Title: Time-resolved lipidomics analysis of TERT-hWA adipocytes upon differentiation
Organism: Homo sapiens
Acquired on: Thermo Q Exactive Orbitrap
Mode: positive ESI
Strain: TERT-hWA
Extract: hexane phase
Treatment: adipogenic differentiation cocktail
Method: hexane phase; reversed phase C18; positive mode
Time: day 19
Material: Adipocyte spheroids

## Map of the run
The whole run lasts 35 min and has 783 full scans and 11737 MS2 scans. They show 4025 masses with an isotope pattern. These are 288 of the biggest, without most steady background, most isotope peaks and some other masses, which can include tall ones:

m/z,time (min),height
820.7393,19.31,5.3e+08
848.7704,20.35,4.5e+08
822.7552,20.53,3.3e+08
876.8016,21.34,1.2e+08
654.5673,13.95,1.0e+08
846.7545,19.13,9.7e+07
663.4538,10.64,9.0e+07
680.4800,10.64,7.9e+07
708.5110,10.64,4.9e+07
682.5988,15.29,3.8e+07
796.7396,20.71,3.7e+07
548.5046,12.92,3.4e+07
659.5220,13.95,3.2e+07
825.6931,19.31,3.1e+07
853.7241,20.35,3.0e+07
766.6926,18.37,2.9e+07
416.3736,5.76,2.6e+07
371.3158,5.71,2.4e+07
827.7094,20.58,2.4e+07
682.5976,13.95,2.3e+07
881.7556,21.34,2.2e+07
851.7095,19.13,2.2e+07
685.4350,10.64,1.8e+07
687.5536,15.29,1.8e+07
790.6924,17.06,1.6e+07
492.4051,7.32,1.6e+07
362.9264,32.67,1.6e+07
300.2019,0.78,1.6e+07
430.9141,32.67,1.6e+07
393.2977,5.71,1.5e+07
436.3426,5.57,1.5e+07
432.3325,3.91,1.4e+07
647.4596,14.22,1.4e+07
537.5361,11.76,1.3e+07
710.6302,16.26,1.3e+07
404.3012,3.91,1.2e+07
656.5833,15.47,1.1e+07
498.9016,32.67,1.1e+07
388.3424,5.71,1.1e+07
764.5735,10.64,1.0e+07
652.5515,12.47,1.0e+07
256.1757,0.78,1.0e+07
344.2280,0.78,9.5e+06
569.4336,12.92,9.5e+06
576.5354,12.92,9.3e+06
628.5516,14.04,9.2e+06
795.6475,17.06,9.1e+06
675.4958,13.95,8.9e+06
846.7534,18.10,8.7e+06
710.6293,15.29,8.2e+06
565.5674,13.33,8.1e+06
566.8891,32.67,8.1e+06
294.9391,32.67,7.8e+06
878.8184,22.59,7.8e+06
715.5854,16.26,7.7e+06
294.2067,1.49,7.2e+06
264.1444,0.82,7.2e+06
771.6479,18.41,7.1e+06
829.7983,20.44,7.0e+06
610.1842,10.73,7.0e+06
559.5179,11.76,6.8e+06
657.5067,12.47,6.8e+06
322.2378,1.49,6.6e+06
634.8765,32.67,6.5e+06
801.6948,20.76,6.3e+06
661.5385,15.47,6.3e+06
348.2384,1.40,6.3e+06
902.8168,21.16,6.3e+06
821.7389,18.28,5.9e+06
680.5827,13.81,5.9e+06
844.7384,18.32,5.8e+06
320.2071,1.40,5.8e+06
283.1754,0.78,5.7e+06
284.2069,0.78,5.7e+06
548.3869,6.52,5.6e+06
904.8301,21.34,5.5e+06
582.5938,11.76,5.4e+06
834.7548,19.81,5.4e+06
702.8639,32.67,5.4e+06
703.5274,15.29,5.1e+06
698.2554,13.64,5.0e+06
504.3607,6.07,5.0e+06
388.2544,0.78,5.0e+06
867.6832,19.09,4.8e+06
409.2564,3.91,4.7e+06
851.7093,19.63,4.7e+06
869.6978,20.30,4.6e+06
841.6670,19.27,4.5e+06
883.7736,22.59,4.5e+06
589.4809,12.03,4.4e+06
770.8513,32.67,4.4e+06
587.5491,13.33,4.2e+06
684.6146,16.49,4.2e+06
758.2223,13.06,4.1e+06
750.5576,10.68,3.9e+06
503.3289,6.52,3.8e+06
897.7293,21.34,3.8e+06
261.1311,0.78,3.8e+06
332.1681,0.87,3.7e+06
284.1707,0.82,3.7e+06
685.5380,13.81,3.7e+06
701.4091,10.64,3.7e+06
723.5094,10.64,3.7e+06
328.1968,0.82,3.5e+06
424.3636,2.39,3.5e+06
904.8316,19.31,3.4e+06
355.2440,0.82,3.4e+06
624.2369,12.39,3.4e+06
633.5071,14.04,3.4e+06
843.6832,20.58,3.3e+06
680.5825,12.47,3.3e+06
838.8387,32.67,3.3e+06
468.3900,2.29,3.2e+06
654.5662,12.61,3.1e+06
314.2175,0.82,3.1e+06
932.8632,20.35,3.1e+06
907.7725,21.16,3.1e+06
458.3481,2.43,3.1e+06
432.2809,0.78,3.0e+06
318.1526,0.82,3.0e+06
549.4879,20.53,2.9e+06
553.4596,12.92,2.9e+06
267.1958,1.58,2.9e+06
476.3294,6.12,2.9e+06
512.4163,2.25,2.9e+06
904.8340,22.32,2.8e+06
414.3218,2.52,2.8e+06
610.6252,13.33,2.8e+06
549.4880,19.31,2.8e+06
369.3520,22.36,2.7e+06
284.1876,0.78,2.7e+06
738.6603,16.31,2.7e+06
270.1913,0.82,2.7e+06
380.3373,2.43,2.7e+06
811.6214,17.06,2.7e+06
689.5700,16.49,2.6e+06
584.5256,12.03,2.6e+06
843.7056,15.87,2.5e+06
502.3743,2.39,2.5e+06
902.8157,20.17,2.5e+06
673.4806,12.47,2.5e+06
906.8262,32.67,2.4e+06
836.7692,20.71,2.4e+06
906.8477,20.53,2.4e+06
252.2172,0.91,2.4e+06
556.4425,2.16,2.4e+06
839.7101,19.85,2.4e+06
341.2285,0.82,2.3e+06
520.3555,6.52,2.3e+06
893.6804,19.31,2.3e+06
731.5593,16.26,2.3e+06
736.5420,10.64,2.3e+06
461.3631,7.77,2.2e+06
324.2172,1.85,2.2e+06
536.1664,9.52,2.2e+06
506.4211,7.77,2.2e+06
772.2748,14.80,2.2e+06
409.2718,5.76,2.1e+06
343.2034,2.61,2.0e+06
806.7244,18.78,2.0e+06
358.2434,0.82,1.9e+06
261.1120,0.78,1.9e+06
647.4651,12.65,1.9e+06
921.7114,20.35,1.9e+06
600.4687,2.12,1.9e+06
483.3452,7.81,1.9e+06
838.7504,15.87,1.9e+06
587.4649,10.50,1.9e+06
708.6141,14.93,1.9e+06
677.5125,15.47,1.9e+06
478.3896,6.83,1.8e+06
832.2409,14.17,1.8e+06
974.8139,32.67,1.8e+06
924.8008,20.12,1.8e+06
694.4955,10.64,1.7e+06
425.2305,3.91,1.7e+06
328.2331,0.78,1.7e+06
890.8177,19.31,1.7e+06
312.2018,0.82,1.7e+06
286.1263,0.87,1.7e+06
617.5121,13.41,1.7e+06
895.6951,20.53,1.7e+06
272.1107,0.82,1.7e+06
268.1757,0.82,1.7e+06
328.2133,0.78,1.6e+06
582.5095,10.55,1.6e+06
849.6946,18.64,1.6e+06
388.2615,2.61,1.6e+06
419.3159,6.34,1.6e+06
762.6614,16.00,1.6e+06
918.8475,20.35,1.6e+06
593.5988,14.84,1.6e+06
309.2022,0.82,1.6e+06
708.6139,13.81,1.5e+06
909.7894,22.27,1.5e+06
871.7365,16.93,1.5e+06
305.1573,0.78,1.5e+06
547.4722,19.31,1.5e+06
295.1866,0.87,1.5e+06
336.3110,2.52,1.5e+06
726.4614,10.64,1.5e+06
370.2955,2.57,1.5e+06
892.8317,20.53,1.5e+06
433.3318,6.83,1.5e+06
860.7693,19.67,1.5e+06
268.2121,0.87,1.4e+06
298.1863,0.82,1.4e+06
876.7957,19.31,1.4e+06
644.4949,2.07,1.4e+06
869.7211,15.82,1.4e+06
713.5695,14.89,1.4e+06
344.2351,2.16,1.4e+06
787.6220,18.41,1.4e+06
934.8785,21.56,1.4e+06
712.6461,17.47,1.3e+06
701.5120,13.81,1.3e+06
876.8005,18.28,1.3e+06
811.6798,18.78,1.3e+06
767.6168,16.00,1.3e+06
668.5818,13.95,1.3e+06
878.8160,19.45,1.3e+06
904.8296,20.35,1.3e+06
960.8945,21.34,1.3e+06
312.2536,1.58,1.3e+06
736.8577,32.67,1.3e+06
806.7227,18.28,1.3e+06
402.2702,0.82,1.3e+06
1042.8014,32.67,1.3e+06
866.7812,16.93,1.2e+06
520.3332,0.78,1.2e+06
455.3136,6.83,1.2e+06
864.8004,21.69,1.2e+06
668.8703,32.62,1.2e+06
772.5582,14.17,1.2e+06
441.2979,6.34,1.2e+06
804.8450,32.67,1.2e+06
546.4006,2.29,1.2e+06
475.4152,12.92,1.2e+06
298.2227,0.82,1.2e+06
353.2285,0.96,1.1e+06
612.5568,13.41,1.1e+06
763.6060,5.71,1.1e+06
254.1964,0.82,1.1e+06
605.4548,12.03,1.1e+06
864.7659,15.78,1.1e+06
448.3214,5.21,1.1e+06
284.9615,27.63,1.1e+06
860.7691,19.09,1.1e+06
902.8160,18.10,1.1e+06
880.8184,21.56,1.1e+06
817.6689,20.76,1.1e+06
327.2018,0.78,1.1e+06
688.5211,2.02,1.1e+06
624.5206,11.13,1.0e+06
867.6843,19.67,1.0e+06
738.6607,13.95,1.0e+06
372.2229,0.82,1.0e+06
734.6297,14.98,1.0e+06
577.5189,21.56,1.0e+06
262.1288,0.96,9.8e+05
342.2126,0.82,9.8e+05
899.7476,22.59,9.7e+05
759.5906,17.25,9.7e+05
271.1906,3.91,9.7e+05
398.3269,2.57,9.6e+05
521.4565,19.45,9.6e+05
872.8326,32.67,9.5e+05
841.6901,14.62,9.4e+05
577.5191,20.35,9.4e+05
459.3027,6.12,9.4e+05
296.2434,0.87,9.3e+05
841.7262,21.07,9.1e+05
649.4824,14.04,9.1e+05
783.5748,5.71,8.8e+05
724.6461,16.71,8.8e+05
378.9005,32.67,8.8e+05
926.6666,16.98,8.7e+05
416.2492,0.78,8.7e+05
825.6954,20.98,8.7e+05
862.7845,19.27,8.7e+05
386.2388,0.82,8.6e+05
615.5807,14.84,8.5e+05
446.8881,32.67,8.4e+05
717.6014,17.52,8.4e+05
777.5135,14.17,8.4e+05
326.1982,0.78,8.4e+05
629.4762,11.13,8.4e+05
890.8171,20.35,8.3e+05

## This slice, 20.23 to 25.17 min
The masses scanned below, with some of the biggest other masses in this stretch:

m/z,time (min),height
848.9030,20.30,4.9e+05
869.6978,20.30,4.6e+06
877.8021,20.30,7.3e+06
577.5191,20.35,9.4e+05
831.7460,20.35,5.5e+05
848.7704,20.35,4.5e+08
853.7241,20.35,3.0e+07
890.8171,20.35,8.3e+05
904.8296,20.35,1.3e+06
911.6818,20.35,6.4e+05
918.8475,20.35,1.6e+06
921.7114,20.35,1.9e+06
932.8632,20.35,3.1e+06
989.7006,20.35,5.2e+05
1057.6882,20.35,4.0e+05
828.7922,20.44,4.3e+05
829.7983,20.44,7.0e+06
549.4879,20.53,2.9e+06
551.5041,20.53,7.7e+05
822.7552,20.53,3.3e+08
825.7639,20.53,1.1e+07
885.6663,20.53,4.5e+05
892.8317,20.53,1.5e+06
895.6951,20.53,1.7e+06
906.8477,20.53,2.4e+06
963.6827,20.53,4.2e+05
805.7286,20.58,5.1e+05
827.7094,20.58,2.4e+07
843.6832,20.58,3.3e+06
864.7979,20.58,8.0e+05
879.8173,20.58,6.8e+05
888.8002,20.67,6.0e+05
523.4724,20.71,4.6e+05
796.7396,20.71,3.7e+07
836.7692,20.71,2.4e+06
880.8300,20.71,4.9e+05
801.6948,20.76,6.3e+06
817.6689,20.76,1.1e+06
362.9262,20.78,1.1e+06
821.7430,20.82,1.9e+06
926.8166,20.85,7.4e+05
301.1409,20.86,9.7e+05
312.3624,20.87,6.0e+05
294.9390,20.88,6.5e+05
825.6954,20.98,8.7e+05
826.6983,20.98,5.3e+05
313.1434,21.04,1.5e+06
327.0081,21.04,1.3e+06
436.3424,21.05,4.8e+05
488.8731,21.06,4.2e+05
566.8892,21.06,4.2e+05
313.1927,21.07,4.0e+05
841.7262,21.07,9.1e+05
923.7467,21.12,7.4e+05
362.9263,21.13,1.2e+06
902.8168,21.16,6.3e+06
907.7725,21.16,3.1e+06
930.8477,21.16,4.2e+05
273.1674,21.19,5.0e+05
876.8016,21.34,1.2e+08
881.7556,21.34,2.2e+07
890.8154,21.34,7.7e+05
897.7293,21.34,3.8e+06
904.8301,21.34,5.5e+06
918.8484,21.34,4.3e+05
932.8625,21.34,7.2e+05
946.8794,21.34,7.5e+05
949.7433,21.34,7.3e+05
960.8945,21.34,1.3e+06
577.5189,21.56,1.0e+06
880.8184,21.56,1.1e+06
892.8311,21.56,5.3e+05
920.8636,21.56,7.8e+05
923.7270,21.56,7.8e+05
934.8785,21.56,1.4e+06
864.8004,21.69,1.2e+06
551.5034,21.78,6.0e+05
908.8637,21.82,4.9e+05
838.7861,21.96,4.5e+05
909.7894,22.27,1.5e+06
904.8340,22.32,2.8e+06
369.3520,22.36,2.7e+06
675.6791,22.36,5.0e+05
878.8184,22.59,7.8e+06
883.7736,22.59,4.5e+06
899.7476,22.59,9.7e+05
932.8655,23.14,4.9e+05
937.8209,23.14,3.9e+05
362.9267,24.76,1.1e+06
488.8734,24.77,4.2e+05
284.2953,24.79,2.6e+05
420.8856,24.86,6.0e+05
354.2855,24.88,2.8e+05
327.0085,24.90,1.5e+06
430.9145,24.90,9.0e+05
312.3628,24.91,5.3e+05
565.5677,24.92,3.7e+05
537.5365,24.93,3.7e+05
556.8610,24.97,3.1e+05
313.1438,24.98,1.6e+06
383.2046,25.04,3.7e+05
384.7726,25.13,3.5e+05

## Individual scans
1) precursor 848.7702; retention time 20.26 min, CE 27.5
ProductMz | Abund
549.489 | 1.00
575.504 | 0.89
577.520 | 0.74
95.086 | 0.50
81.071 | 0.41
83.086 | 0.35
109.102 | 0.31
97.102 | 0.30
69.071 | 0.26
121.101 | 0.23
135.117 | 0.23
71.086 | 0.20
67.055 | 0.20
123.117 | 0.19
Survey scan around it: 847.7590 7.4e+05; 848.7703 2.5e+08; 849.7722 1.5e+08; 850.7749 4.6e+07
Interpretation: [M+NH4]+ of TG 50:2, C53H98O6 (rule-based lipid annotation). Sum composition; the individual chains are not resolved.
Fragment ions: 577.520 = C37H69O4+; 575.504 = C37H67O4+; 549.489 = C35H65O4+; 135.117 = C10H15+; 123.117 = C9H15+; 121.101 = C9H13+; 109.102 = C8H13+; 97.102 = C7H13+; 95.086 = C7H11+; 83.086 = C6H11+; 81.071 = C6H9+; 71.086 = C5H11+; 69.071 = C5H9+; 67.055 = C5H7+

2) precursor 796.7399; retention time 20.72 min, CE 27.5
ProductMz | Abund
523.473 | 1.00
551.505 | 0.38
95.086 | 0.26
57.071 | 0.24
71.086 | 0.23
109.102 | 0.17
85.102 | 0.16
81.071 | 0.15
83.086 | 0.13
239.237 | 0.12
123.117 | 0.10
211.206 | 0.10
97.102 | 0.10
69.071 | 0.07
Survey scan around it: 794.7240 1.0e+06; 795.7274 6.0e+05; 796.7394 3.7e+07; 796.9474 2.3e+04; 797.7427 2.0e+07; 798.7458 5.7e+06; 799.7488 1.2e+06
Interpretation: triacylglycerol; TG 46:0; C49H94O6; [M+NH4]+. Only the total of carbons and double bonds is known.
Fragment ions: 551.505 = C35H67O4+; 523.473 = C33H63O4+; 239.237 = C16H31O+; 211.206 = C14H27O+; 123.117 = C9H15+; 109.102 = C8H13+; 97.102 = C7H13+; 95.086 = C7H11+; 85.102 = C6H13+; 83.086 = C6H11+; 81.071 = C6H9+; 71.086 = C5H11+; 69.071 = C5H9+; 57.071 = C4H9+

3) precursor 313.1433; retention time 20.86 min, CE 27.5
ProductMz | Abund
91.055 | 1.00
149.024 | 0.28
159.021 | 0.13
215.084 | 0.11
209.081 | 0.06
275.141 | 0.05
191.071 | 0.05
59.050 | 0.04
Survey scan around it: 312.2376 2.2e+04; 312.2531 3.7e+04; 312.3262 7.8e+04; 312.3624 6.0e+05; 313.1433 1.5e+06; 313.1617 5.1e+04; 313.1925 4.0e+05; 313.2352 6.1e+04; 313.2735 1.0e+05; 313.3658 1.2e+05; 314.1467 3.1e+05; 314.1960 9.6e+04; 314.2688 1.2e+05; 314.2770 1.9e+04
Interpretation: [M+H]+ of C19H20O4; probably Benzyl butyl phthalate, CCCCOC(=O)c1ccccc1C(=O)OCc1ccccc1 or a near isomer. Likely class: Benzene and substituted derivatives.
Fragment ions: 209.081 = C11H13O4+; 191.071 = C11H11O3+; 149.024 = C8H5O3+; 91.055 = C7H7+; 59.050 = C3H7O+

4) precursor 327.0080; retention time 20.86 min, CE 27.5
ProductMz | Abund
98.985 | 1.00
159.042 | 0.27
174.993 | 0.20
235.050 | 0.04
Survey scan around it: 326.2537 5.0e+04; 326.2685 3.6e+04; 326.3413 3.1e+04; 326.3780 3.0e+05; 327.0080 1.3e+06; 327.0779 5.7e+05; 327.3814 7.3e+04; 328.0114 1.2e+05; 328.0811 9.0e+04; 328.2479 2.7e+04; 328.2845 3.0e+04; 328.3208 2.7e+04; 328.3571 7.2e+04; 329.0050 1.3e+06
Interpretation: Best ion formula, uncertain: C9H19Cl3O4P+.

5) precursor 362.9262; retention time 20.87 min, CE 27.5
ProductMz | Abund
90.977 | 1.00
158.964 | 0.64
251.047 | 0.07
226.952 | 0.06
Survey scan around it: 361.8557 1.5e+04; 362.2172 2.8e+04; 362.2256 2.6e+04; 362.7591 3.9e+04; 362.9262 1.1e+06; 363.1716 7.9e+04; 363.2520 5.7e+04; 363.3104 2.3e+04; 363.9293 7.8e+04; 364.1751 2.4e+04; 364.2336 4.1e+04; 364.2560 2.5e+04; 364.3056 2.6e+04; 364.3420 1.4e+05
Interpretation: Likely salt cluster ion.

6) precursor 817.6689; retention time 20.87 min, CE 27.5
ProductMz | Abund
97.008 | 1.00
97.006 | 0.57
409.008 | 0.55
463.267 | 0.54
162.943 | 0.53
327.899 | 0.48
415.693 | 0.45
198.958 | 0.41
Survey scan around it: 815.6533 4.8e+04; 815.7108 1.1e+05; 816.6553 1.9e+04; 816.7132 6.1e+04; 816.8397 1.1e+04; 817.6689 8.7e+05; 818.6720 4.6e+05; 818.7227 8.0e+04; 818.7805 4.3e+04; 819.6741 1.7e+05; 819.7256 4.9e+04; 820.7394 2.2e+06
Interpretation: Appears at about the same time as scan 2, and the two masses fit one molecule, C49H94O6, as [M+NH4]+ there and [M+K]+ here. The ion is then C49H94KO6+.

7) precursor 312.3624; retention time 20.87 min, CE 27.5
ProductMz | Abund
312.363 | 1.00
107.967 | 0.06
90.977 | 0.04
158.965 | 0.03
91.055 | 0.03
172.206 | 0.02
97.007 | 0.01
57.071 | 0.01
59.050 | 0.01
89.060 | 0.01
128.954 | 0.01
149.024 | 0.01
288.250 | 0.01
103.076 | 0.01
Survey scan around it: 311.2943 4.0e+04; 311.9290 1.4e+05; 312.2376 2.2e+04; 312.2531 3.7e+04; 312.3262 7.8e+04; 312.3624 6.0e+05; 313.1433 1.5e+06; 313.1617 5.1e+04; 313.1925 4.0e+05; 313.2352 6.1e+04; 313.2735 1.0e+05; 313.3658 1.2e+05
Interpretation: Low-mass fragments fit 172.206 C11H26N+, 103.076 C5H11O2+, 91.055 C7H7+, 89.060 C4H9O2+, 57.071 C4H9+.

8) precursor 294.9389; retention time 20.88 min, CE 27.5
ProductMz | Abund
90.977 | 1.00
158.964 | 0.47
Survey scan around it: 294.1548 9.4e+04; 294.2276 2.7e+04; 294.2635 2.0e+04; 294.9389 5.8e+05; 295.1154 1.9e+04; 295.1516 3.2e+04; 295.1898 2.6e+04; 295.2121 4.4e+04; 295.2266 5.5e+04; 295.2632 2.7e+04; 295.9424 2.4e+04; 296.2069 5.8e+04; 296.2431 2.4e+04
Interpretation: Likely salt cluster ion.

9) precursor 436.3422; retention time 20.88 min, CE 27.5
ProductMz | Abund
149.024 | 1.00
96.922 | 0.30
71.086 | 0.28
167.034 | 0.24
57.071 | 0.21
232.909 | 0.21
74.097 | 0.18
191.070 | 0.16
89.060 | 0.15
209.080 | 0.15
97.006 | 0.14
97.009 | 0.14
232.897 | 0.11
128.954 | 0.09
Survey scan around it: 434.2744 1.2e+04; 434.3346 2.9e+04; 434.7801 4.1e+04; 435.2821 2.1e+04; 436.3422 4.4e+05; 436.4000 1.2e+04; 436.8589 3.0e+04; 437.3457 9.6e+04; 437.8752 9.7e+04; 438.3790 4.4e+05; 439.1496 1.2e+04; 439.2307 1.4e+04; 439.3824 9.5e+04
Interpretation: [M+NH4]+ of C26H42O4; a weak lead is Diisononyl phthalate, CC(C)CCCCCCOC(=O)c1ccccc1C(=O)OCCCCCCC(C)C or something close to it. Likely class: Benzene and substituted derivatives.
Fragment ions: 191.070 = C11H11O3+; 167.034 = C8H7O4+; 149.024 = C8H5O3+; 71.086 = C5H11+; 57.071 = C4H9+
Possible structures for C26H42O4 [M+NH4]+ (probability): Diisononyl phthalate, CC(C)CCCCCCOC(=O)c1ccccc1C(=O)OCCCCCCC(C)C, p=0.33; Dinonyl phthalate, CCCCCCCCCOC(=O)c1ccccc1C(=O)OCCCCCCCCC, p=0.04; other, p=0.63

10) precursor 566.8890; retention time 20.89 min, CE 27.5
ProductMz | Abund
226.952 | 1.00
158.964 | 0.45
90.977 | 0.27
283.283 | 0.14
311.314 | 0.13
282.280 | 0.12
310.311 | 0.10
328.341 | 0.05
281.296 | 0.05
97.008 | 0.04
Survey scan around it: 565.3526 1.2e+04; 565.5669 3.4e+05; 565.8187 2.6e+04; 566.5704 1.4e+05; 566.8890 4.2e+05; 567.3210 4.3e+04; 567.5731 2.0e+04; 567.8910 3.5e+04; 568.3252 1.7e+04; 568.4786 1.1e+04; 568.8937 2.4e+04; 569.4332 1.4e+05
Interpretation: Likely salt cluster ion.

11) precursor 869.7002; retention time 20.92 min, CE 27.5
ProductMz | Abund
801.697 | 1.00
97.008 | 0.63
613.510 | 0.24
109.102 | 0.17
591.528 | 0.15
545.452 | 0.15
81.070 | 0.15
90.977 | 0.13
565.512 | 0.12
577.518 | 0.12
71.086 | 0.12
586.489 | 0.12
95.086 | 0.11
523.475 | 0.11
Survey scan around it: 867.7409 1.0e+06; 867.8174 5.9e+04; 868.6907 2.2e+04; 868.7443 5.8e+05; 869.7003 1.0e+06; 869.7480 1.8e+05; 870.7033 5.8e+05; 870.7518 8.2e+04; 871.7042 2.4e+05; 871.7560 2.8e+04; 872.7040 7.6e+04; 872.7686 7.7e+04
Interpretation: This mass peaks at the same time as that of scan 1, and together they fit one molecule, C53H98O6, as [M+NH4]+ there and [M+K]+ here. So this ion is probably C53H98KO6+.

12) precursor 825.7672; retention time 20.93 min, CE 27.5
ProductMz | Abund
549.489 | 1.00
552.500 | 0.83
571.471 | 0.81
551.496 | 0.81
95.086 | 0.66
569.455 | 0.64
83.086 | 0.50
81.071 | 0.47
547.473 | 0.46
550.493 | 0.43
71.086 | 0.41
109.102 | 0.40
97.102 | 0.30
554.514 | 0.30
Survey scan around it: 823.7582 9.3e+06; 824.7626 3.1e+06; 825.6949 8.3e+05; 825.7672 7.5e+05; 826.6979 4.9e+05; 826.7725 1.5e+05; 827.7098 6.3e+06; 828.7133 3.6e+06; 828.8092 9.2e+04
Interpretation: Low-mass fragments fit 109.102 C8H13+, 97.102 C7H13+, 95.086 C7H11+, 83.086 C6H11+, 81.071 C6H9+, 71.086 C5H11+. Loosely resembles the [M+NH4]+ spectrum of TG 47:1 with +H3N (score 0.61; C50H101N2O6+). The spectrum may be mixed.

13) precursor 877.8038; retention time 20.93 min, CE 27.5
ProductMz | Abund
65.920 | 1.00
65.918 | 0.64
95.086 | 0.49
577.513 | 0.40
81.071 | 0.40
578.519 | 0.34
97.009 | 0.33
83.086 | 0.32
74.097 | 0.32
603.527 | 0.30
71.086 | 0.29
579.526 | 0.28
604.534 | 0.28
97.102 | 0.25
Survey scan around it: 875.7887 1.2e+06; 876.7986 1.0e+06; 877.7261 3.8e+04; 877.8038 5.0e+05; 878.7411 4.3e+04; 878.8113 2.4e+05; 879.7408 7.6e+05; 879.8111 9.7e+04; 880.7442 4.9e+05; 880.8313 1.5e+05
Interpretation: Low-mass fragments fit 97.102 C7H13+, 95.086 C7H11+, 83.086 C6H11+, 81.071 C6H9+, 74.097 C4H12N+, 71.086 C5H11+.

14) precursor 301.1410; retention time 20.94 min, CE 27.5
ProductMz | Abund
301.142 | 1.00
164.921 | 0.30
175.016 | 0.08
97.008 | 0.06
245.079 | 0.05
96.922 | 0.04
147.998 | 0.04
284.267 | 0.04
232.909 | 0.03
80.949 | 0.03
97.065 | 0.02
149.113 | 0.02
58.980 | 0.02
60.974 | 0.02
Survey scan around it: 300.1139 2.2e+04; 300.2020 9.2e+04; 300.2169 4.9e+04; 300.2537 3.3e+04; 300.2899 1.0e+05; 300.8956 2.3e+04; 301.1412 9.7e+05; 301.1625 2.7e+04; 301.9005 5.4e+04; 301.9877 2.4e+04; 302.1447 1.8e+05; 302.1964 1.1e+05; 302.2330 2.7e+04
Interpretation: Best ion formula, uncertain: C16H22NaO4+. This scan alone may not settle the call.

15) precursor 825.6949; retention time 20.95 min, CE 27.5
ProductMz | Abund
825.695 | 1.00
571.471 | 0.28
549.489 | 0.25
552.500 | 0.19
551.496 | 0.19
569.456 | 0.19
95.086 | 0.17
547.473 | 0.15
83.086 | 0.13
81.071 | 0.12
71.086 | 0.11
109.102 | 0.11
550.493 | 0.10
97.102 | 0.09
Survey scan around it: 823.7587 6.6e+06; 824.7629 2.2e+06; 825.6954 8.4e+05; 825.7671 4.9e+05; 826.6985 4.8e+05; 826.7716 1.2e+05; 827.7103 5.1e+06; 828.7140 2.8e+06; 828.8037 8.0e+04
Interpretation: Best ion formula, uncertain: C51H94NaO6+.
Fragment ions: 825.695 = precursor; 571.471 = C35H64NaO4+; 569.456 = C35H62NaO4+; 109.102 = C8H13+; 97.102 = C7H13+; 95.086 = C7H11+; 83.086 = C6H11+; 81.071 = C6H9+; 71.086 = C5H11+

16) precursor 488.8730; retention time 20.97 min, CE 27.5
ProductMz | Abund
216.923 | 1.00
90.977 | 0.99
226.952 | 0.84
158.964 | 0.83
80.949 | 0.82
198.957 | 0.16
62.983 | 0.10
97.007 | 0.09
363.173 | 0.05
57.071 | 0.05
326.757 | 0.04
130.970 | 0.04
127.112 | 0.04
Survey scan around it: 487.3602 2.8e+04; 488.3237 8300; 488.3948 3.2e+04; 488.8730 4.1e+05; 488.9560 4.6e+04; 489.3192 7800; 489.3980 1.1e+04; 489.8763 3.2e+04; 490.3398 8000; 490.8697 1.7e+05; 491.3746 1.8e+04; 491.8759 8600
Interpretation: Likely inorganic or metal-containing ion.

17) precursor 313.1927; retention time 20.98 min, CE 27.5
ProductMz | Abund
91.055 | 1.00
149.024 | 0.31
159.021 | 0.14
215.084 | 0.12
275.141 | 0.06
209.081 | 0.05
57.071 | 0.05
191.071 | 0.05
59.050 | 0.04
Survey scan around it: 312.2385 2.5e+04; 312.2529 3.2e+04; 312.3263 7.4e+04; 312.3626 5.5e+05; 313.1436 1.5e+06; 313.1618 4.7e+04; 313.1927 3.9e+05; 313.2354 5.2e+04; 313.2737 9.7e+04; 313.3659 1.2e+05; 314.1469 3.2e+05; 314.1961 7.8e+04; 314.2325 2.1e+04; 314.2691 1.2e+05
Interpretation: Low-mass fragments fit 91.055 C7H7+. Ranked ion formulas (unconfirmed): C17H30O3P+ 0.19. The spectrum may be mixed.

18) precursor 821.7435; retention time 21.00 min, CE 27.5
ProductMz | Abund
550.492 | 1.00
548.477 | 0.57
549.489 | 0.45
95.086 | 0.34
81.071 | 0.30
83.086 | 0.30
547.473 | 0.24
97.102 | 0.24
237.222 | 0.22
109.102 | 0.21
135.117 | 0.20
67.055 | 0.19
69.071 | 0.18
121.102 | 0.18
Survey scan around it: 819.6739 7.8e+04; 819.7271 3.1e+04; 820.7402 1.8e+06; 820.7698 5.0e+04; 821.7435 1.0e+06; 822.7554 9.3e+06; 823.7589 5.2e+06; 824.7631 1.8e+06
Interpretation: Ion formula C51H98NO6+; adduct and structure open. Likely class: Glycerolipids. What was isolated is the M+1 isotope of that ion.

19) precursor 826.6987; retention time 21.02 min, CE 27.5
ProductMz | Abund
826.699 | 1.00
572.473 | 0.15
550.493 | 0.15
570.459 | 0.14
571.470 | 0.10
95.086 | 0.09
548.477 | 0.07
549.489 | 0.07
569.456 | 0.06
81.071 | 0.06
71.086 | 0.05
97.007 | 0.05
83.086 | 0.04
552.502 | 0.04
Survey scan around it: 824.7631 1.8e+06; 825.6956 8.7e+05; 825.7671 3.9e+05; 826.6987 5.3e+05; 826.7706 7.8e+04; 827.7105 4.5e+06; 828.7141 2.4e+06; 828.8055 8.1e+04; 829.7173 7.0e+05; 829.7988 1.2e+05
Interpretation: Ion formula C51H94NaO6+; adduct and structure open. Likely class: Glycerolipids. What was isolated is the M+1 isotope of that ion.

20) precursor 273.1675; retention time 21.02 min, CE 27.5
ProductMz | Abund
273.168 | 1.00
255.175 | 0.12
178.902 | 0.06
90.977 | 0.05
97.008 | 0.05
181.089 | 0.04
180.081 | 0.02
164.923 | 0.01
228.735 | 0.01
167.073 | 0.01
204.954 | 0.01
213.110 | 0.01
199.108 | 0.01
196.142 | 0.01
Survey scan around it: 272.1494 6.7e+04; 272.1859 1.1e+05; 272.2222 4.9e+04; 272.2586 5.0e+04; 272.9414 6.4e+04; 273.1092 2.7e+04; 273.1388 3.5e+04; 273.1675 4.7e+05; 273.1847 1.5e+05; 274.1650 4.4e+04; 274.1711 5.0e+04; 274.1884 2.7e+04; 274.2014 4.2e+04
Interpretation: Ion formula C12H26NaO5+; adduct and structure open. This ion alone may not settle the call.

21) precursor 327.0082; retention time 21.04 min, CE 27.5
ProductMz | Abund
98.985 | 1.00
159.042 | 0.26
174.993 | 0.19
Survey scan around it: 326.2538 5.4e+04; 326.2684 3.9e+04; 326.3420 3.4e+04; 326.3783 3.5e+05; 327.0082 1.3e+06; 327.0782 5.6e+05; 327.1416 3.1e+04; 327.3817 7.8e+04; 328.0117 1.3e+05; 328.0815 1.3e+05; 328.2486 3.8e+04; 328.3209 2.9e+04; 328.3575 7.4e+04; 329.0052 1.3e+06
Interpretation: Best ion formula, uncertain: C9H19Cl3O4P+.

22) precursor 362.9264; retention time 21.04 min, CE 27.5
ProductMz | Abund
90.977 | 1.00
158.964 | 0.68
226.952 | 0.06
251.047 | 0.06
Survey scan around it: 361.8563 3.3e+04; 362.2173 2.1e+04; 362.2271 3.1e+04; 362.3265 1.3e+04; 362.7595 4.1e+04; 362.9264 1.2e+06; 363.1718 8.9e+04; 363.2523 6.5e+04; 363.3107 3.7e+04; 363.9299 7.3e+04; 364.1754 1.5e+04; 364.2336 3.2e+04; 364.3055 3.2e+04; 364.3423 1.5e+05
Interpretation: Likely salt cluster ion.

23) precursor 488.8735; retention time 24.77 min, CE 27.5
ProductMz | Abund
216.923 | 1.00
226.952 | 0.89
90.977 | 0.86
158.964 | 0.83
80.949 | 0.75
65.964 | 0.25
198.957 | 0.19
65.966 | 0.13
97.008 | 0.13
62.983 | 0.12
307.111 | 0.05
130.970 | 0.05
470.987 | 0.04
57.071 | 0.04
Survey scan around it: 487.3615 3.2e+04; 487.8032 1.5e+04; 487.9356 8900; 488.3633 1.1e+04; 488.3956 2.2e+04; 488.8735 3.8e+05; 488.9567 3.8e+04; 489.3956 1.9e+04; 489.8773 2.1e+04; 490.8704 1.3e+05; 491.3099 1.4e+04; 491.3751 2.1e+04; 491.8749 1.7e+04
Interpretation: Likely inorganic or metal-containing ion.

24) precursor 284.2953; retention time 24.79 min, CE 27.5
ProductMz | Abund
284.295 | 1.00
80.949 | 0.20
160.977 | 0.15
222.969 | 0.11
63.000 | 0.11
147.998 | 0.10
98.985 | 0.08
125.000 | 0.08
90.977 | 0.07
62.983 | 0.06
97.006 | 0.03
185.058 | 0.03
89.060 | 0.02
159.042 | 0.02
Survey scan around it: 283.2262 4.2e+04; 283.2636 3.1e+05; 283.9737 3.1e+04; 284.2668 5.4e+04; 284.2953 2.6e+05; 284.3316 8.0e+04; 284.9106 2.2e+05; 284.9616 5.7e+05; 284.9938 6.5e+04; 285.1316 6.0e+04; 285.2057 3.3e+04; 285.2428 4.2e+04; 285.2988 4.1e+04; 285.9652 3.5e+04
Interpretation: Best ion formula, uncertain: C18H38NO+. May be an in-source fragment. The spectrum may be mixed.

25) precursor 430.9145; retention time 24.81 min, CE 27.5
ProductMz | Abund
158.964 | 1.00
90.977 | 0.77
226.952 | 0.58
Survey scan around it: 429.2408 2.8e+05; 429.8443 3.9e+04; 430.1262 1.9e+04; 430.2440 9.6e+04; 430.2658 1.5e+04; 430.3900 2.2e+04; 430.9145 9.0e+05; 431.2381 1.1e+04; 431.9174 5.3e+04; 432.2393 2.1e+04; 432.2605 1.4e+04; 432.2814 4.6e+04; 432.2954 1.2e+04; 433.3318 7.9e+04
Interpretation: Likely salt cluster ion.

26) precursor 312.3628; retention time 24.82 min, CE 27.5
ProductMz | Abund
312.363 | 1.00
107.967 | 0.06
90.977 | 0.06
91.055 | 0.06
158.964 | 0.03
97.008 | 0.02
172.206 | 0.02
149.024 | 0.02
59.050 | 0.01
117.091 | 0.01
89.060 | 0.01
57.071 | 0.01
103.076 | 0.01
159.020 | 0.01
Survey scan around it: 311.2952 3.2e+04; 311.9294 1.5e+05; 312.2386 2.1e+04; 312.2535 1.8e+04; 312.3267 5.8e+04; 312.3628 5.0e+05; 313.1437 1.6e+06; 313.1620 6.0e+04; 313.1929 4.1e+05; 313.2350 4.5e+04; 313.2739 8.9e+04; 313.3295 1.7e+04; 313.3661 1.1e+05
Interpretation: Best ion formula, uncertain: C21H46N+. This spectrum alone may not be enough to confirm it.

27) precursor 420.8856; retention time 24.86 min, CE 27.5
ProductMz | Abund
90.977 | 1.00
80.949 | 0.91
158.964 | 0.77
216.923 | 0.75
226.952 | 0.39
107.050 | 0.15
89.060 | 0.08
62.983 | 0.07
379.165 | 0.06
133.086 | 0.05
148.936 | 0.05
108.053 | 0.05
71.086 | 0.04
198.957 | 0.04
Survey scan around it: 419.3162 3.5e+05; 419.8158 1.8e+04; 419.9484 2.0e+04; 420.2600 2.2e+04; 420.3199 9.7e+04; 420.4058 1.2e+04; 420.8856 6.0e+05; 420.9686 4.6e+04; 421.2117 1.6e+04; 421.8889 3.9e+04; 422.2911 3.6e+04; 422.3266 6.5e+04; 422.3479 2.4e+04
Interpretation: Likely inorganic or metal-containing ion.

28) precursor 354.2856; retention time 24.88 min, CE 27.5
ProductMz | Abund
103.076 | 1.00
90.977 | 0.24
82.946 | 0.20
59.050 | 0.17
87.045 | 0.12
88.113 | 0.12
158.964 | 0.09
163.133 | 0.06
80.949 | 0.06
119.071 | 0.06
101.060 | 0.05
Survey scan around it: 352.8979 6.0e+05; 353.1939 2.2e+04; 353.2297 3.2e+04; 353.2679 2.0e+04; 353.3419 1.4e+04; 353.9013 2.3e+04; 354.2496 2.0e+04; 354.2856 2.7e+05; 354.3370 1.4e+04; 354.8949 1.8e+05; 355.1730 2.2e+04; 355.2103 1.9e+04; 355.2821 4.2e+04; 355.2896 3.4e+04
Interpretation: [M+NH4]+ of C17H36O6; best candidate, uncertain: CCCCOCCOCCOCOCCOCCOCCCC.
Fragment ions: 163.133 = C8H19O3+; 119.071 = C5H11O3+; 103.076 = C5H11O2+; 101.060 = C5H9O2+; 87.045 = C4H7O2+; 59.050 = C3H7O+
Possible structures for C17H36O6 [M+NH4]+ (probability): CCCCOCCOCCOCOCCOCCOCCCC, p=0.61; other, p=0.39

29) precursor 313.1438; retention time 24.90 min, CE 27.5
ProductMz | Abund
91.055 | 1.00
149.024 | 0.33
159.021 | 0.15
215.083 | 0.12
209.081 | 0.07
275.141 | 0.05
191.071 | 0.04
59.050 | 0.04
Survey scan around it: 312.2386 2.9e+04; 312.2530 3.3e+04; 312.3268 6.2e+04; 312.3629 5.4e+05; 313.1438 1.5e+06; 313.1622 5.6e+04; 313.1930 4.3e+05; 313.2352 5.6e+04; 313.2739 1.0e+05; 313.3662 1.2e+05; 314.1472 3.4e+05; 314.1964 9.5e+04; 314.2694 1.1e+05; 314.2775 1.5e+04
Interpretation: [M+H]+ of C19H20O4; probably Benzyl butyl phthalate, CCCCOC(=O)c1ccccc1C(=O)OCc1ccccc1 or a near isomer. Likely class: Benzene and substituted derivatives.
Fragment ions: 209.081 = C11H13O4+; 191.071 = C11H11O3+; 149.024 = C8H5O3+; 91.055 = C7H7+; 59.050 = C3H7O+

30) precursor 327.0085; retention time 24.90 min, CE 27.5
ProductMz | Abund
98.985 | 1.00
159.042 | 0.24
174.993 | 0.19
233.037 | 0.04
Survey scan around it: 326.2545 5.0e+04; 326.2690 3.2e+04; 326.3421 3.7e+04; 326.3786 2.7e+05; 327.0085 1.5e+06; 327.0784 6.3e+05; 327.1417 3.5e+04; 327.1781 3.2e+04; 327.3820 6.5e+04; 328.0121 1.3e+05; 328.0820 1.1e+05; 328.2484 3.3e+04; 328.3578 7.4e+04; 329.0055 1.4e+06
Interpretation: Best ion formula, uncertain: C9H19Cl3O4P+.

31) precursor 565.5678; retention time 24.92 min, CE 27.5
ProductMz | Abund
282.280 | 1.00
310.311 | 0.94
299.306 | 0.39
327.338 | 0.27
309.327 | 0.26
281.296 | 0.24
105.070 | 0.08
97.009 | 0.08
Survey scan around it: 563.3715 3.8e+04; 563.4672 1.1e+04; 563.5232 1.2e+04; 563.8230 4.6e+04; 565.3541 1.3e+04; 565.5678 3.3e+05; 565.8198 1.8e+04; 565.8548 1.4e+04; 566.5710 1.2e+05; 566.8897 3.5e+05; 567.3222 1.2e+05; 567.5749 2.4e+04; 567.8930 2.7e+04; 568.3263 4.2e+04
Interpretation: [M+H]+ of C36H72N2O2; probably N-[2-(hexadecanoylamino)ethyl]octadecanamide, CCCCCCCCCCCCCCCCCC(=O)NCCNC(=O)CCCCCCCCCCCCCCC or a near isomer.
Fragment ions: 327.338 = C20H43N2O+; 310.311 = C20H40NO+; 309.327 = C20H41N2+; 299.306 = C18H39N2O+; 282.280 = C18H36NO+; 281.296 = C18H37N2+; 105.070 = C8H9+

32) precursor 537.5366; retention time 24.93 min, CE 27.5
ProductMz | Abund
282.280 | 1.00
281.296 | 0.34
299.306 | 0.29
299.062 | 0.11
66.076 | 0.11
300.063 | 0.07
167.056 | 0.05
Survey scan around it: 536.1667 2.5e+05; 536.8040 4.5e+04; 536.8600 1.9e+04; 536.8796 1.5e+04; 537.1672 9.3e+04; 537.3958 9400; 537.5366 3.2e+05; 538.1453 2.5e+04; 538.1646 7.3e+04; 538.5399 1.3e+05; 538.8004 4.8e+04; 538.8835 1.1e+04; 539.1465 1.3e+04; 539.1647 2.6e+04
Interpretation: Best ion formula, uncertain: C34H69N2O2+. This spectrum alone may not be enough to confirm it.
Fragment ions: 299.306 = C18H39N2O+; 282.280 = C18H36NO+; 281.296 = C18H37N2+
Possible structures for C34H68N2O2 [M+H]+ (probability): N-[2-(hexadecanoylamino)ethyl]hexadecanamide, CCCCCCCCCCCCCCCC(=O)NCCNC(=O)CCCCCCCCCCCCCCC, p=0.48; other, p=0.52

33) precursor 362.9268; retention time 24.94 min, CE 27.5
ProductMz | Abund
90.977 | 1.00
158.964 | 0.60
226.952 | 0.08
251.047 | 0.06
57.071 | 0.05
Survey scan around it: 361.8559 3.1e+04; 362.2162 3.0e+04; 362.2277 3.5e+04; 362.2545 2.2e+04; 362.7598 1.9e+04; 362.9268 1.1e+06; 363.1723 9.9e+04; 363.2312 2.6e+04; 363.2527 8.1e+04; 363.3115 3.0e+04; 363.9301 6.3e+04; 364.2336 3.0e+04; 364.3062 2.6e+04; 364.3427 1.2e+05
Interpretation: Likely salt cluster ion.

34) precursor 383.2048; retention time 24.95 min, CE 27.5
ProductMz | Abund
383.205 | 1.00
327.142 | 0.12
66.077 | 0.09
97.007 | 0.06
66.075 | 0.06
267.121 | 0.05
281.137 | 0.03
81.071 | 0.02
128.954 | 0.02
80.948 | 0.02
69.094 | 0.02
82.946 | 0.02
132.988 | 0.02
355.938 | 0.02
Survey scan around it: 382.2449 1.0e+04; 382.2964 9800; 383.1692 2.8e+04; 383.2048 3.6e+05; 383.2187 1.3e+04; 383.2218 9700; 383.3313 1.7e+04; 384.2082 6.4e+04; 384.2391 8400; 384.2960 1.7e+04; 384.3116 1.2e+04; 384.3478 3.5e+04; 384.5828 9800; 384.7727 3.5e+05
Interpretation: [M+Na]+ of C18H32O7; a weak lead is Tributyl citrate, CCCCOC(=O)CC(O)(CC(=O)OCCCC)C(=O)OCCCC or something close to it.

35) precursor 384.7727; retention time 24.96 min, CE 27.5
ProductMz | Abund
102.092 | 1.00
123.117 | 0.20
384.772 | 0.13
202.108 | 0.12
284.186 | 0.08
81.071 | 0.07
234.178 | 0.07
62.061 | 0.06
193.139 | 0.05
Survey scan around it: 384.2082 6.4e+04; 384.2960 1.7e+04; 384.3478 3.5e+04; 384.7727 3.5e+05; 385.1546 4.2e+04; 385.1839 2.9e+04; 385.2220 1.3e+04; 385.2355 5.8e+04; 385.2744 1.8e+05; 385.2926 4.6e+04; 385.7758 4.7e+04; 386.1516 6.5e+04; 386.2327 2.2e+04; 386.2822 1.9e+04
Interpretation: Low-mass fragments fit 123.117 C9H15+, 102.092 C5H12NO+, 81.071 C6H9+.

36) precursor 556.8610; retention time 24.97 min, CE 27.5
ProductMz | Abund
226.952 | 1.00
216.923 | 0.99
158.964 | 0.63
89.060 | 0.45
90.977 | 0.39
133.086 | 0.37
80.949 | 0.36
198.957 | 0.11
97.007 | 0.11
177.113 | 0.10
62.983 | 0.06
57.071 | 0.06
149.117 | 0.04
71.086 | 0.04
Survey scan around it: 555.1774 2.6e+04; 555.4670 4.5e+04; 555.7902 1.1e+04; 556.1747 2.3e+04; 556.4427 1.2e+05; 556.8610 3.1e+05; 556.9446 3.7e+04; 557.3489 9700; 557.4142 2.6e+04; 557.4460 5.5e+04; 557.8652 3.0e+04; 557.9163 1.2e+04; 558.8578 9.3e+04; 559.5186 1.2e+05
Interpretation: Likely inorganic or metal-containing ion.

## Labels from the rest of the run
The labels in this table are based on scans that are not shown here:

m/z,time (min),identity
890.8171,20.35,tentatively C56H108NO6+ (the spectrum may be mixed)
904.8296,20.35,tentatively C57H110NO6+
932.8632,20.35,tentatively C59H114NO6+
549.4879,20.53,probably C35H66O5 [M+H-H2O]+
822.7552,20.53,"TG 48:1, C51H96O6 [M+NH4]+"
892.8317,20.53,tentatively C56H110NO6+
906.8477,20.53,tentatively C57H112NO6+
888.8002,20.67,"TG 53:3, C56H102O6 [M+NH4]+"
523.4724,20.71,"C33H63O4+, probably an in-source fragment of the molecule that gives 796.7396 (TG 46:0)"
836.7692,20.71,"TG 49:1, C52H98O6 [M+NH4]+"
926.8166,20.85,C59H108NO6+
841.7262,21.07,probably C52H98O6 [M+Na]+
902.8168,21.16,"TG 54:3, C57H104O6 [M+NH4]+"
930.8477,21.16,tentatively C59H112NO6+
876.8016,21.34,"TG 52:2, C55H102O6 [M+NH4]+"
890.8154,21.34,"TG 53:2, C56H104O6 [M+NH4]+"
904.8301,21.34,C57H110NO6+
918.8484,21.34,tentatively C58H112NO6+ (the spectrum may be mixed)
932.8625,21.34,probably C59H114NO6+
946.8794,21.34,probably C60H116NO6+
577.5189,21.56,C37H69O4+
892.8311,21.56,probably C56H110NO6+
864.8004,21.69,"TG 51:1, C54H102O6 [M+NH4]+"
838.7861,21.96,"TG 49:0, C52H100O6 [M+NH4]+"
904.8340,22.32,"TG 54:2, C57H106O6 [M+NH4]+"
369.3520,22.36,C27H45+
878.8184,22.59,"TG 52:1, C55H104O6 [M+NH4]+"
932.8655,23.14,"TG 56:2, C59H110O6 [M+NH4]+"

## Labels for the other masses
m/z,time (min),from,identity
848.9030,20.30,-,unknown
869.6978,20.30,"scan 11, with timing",probably [M+K]+ of the molecule that gives 848.7704 (TG 50:2)
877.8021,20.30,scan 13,unknown
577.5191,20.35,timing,probably an in-source fragment of the molecule that gives 848.7704 (TG 50:2)
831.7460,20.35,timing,probably [M+H]+ of the molecule that gives 848.7704 (TG 50:2)
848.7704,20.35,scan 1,"TG 50:2, C53H98O6 [M+NH4]+"
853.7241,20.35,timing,probably [M+Na]+ of the molecule that gives 848.7704 (TG 50:2)
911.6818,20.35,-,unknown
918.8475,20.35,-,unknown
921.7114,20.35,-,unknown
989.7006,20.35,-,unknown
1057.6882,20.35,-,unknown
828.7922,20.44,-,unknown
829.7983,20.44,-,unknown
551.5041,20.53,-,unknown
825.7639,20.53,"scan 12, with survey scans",probably an isotope peak of 822.7552
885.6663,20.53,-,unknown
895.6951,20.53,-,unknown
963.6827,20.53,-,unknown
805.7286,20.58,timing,probably [M+H]+ of the molecule that gives 822.7552 (TG 48:1)
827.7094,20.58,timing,probably [M+Na]+ of the molecule that gives 822.7552 (TG 48:1)
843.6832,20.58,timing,probably [M+K]+ of the molecule that gives 822.7552 (TG 48:1)
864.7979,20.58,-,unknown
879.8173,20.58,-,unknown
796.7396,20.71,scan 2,"TG 46:0, C49H94O6 [M+NH4]+"
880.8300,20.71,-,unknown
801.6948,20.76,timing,probably [M+Na]+ of the molecule that gives 796.7396 (TG 46:0)
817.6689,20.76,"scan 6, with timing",probably [M+K]+ of the molecule that gives 796.7396 (TG 46:0)
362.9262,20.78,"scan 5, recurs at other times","probably a salt cluster ion (perhaps background, or a peak's tail)"
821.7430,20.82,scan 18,perhaps an isotope peak of C51H98NO6+
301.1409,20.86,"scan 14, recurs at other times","tentatively C16H22NaO4+ (perhaps background, or a peak's tail)"
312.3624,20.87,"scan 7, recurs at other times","unknown (perhaps background, or a peak's tail)"
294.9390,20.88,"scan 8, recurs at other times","probably a salt cluster ion (perhaps background, or a peak's tail)"
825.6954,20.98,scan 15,tentatively C51H94NaO6+
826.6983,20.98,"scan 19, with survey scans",probably an isotope peak of 825.6954
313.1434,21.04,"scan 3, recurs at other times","likely Benzyl butyl phthalate or an isomer, C19H20O4 [M+H]+, usually a lab contaminant (perhaps background, or a peak's tail)"
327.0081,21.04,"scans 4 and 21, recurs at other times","tentatively C9H19Cl3O4P+ (perhaps background, or a peak's tail)"
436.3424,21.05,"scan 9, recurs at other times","tentatively Diisononyl phthalate or an isomer, C26H42O4 [M+NH4]+, usually a lab contaminant (perhaps background, or a peak's tail)"
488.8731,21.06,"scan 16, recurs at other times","probably an inorganic or metal-containing ion (perhaps background, or a peak's tail)"
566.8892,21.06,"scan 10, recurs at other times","probably a salt cluster ion (perhaps background, or a peak's tail)"
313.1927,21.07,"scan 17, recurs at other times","unknown (perhaps background, or a peak's tail)"
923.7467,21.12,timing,probably [M+K]+ of the molecule that gives 902.8168 (TG 54:3)
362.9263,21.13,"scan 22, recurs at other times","probably a salt cluster ion (perhaps background, or a peak's tail)"
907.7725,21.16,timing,probably [M+Na]+ of the molecule that gives 902.8168 (TG 54:3)
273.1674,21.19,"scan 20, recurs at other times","probably C12H26NaO5+ (perhaps background, or a peak's tail)"
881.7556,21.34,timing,probably [M+Na]+ of the molecule that gives 876.8016 (TG 52:2)
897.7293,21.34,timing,probably [M+K]+ of the molecule that gives 876.8016 (TG 52:2)
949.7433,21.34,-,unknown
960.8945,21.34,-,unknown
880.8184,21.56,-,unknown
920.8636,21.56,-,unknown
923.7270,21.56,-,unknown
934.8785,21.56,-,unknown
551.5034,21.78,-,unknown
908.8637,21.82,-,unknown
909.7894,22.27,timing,probably [M+Na]+ of the molecule that gives 904.8340 (TG 54:2)
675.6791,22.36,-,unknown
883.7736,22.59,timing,probably [M+Na]+ of the molecule that gives 878.8184 (TG 52:1)
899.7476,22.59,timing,probably [M+K]+ of the molecule that gives 878.8184 (TG 52:1)
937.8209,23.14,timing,probably [M+Na]+ of the molecule that gives 932.8655 (TG 56:2)
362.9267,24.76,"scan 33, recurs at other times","probably a salt cluster ion (perhaps background, or a peak's tail)"
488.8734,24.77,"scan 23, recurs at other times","probably an inorganic or metal-containing ion (perhaps background, or a peak's tail)"
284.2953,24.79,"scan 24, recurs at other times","tentatively C18H38NO+ (the spectrum may be mixed) (perhaps background, or a peak's tail)"
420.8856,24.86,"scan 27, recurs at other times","probably an inorganic or metal-containing ion (perhaps background, or a peak's tail)"
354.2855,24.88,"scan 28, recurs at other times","tentatively CCCCOCCOCCOCOCCOCCOCCCC, C17H36O6 [M+NH4]+, usually a lab contaminant (perhaps background, or a peak's tail)"
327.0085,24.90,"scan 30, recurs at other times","tentatively C9H19Cl3O4P+ (perhaps background, or a peak's tail)"
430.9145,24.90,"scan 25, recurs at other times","probably a salt cluster ion (perhaps background, or a peak's tail)"
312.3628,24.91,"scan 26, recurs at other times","tentatively C21H46N+ (perhaps background, or a peak's tail)"
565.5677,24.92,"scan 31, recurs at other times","likely N-[2-(hexadecanoylamino)ethyl]octadecanamide or an isomer, C36H72N2O2 [M+H]+, usually a lab contaminant (perhaps background, or a peak's tail)"
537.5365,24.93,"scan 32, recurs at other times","tentatively C34H69N2O2+ (perhaps background, or a peak's tail)"
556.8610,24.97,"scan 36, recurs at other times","probably an inorganic or metal-containing ion (perhaps background, or a peak's tail)"
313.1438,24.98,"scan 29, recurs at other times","likely Benzyl butyl phthalate or an isomer, C19H20O4 [M+H]+, usually a lab contaminant (perhaps background, or a peak's tail)"
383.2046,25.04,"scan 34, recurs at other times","tentatively Tributyl citrate or an isomer, C18H32O7 [M+Na]+, usually a lab contaminant (perhaps background, or a peak's tail)"
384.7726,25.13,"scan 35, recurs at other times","unknown (perhaps background, or a peak's tail)"

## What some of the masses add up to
- At 20.35 min, 5 masses probably come from one molecule, TG 50:2 (C53H98O6): 848.7704 [M+NH4]+, 831.7460 [M+H]+, 853.7241 [M+Na]+, 869.6978 [M+K]+ and 577.5191 fragment.
- At 20.53 min, 4 masses probably come from one molecule, TG 48:1 (C51H96O6): 822.7552 [M+NH4]+, 805.7286 [M+H]+, 827.7094 [M+Na]+ and 843.6832 [M+K]+.
- At 20.71 min, 4 masses probably come from one molecule, TG 46:0 (C49H94O6): 796.7396 [M+NH4]+, 801.6948 [M+Na]+, 817.6689 [M+K]+ and 523.4724 fragment.
- At 21.16 min, 3 masses probably come from one molecule, TG 54:3 (C57H104O6): 902.8168 [M+NH4]+, 907.7725 [M+Na]+ and 923.7467 [M+K]+.
- At 21.34 min, 3 masses probably come from one molecule, TG 52:2 (C55H102O6): 876.8016 [M+NH4]+, 881.7556 [M+Na]+ and 897.7293 [M+K]+.
- At 22.32 min, 2 masses probably come from one molecule, TG 54:2 (C57H106O6): 904.8340 [M+NH4]+ and 909.7894 [M+Na]+.
- At 22.59 min, 3 masses probably come from one molecule, TG 52:1 (C55H104O6): 878.8184 [M+NH4]+, 883.7736 [M+Na]+ and 899.7476 [M+K]+.
- At 23.14 min, 2 masses probably come from one molecule, TG 56:2 (C59H110O6): 932.8655 [M+NH4]+ and 937.8209 [M+Na]+.